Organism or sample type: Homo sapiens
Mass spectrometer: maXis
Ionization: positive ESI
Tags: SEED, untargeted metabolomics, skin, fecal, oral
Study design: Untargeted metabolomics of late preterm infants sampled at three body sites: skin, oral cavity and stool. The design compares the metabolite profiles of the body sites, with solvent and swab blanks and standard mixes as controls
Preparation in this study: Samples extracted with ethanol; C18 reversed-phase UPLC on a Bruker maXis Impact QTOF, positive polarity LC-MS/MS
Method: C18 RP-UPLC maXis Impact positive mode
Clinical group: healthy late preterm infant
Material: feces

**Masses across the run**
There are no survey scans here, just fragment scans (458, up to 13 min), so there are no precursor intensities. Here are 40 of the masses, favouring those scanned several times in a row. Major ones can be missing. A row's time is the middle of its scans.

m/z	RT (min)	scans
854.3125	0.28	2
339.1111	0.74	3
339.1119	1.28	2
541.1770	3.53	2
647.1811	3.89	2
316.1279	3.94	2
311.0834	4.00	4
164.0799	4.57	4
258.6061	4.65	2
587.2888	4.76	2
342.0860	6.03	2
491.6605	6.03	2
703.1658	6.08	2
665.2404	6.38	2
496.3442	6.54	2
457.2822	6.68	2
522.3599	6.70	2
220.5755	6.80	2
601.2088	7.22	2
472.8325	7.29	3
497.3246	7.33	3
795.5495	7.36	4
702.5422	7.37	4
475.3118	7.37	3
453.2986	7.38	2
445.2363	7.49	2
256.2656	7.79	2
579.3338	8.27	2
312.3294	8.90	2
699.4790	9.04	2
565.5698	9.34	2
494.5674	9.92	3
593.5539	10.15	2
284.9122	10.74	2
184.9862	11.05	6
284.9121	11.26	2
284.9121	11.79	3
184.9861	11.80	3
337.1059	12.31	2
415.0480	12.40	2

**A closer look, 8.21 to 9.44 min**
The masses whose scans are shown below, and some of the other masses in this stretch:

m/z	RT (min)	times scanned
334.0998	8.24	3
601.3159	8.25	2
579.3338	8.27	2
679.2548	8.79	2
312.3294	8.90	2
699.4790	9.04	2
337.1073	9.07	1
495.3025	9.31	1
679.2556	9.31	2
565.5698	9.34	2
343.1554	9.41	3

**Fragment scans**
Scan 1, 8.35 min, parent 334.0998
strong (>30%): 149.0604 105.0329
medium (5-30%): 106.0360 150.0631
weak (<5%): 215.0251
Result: No confident formula. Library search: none.

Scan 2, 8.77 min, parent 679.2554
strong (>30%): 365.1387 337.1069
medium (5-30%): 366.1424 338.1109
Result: Ranked ion formulas (unconfirmed): C40H39O10+, score 0.19. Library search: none.

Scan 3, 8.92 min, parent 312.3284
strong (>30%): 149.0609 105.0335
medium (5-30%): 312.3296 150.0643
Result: The ion is C20H42NO+. A better scan would help confirm this. Much of the strong signal is not assigned to this ion.

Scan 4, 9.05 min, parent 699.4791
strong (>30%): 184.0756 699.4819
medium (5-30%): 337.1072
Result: Tentatively the lipid PC 30:4 (C38H68NO8P, [M+H]+). The selected precursor is its M+1 isotope peak. Confidence 0.63.

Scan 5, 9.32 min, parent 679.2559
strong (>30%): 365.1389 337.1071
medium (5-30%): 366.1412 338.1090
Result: Ranked ion formulas (unconfirmed): C40H39O10+, score 0.13; C33H43O15+, score 0.09. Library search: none.

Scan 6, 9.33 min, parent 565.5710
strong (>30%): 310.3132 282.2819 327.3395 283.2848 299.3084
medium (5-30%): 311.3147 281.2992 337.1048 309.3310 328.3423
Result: Tentatively N-[2-(hexadecanoylamino)ethyl]octadecanamide, CCCCCCCCCCCCCCCCCC(=O)NCCNC(=O)CCCCCCCCCCCCCCC or a related isomer (C36H72N2O2, [M+H]+). A better scan would help confirm this. Confidence 0.69.
Peak formulas, by exact mass: 327.3395 C20H43N2O+ | 310.3132 C20H40NO+ | 299.3084 C18H39N2O+ | 282.2819 C18H36NO+

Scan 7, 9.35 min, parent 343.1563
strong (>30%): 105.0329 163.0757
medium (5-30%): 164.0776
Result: Tentatively Di(propylene glycol) dibenzoate, CC(COCC(C)OC(=O)c1ccccc1)OC(=O)c1ccccc1 (C20H22O5, [M+H]+). Confidence 0.61. Class: Benzene and substituted derivatives.
Possible structures for C20H22O5 [M+H]+ (probability): Di(propylene glycol) dibenzoate, CC(COCC(C)OC(=O)c1ccccc1)OC(=O)c1ccccc1 0.61 | 2-(2-benzoyloxypropoxy)propyl benzoate, CC(COC(=O)c1ccccc1)OCC(C)OC(=O)c1ccccc1 0.11 | 3-(3-benzoyloxypropoxy)propyl benzoate, O=C(OCCCOCCCOC(=O)c1ccccc1)c1ccccc1 0.10 | 2-(1-benzoyloxypropan-2-yloxy)propyl benzoate, CC(COC(=O)c1ccccc1)OC(C)COC(=O)c1ccccc1 0.09 | something else 0.09
Peak formulas, by exact mass: 163.0757 C10H11O2+ (C10H12O3 lost) | 105.0329 C7H5O+

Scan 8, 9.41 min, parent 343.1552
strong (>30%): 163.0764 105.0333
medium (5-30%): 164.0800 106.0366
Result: Tentatively Di(propylene glycol) dibenzoate, CC(COCC(C)OC(=O)c1ccccc1)OC(=O)c1ccccc1 (C20H22O5, [M+H]+). Confidence 0.61. Class: Benzene and substituted derivatives.
Possible structures for C20H22O5 [M+H]+ (probability): Di(propylene glycol) dibenzoate, CC(COCC(C)OC(=O)c1ccccc1)OC(=O)c1ccccc1 0.61 | 2-(2-benzoyloxypropoxy)propyl benzoate, CC(COC(=O)c1ccccc1)OCC(C)OC(=O)c1ccccc1 0.11 | 3-(3-benzoyloxypropoxy)propyl benzoate, O=C(OCCCOCCCOC(=O)c1ccccc1)c1ccccc1 0.10 | 2-(1-benzoyloxypropan-2-yloxy)propyl benzoate, CC(COC(=O)c1ccccc1)OC(C)COC(=O)c1ccccc1 0.09 | something else 0.09
Peak formulas, by exact mass: 163.0764 C10H11O2+ (C10H12O3 lost) | 105.0333 C7H5O+

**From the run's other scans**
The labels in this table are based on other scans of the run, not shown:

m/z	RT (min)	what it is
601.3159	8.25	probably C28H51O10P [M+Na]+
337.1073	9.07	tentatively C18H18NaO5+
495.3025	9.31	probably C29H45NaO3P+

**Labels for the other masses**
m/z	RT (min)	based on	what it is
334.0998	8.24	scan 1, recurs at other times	unknown (perhaps background, or a peak's tail)
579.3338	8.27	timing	probably [M+H]+ of the molecule that gives 601.3159 (C28H51O10P)
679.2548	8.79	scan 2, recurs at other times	unknown (perhaps background, or a peak's tail)
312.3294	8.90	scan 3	probably C20H42NO+ (the spectrum may be mixed)
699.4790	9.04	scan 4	perhaps an isotope peak of C38H69NO8P+
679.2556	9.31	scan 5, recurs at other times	unknown (perhaps background, or a peak's tail)
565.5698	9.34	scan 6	tentatively N-[2-(hexadecanoylamino)ethyl]octadecanamide or an isomer, C36H72N2O2 [M+H]+, usually a lab contaminant
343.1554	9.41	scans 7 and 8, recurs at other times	tentatively Di(propylene glycol) dibenzoate, C20H22O5 [M+H]+, usually a lab contaminant (perhaps background, or a peak's tail)

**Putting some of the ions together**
- At 8.25 min, 2 masses probably come from one molecule, C28H51O10P: 601.3159 [M+Na]+ and 579.3338 [M+H]+.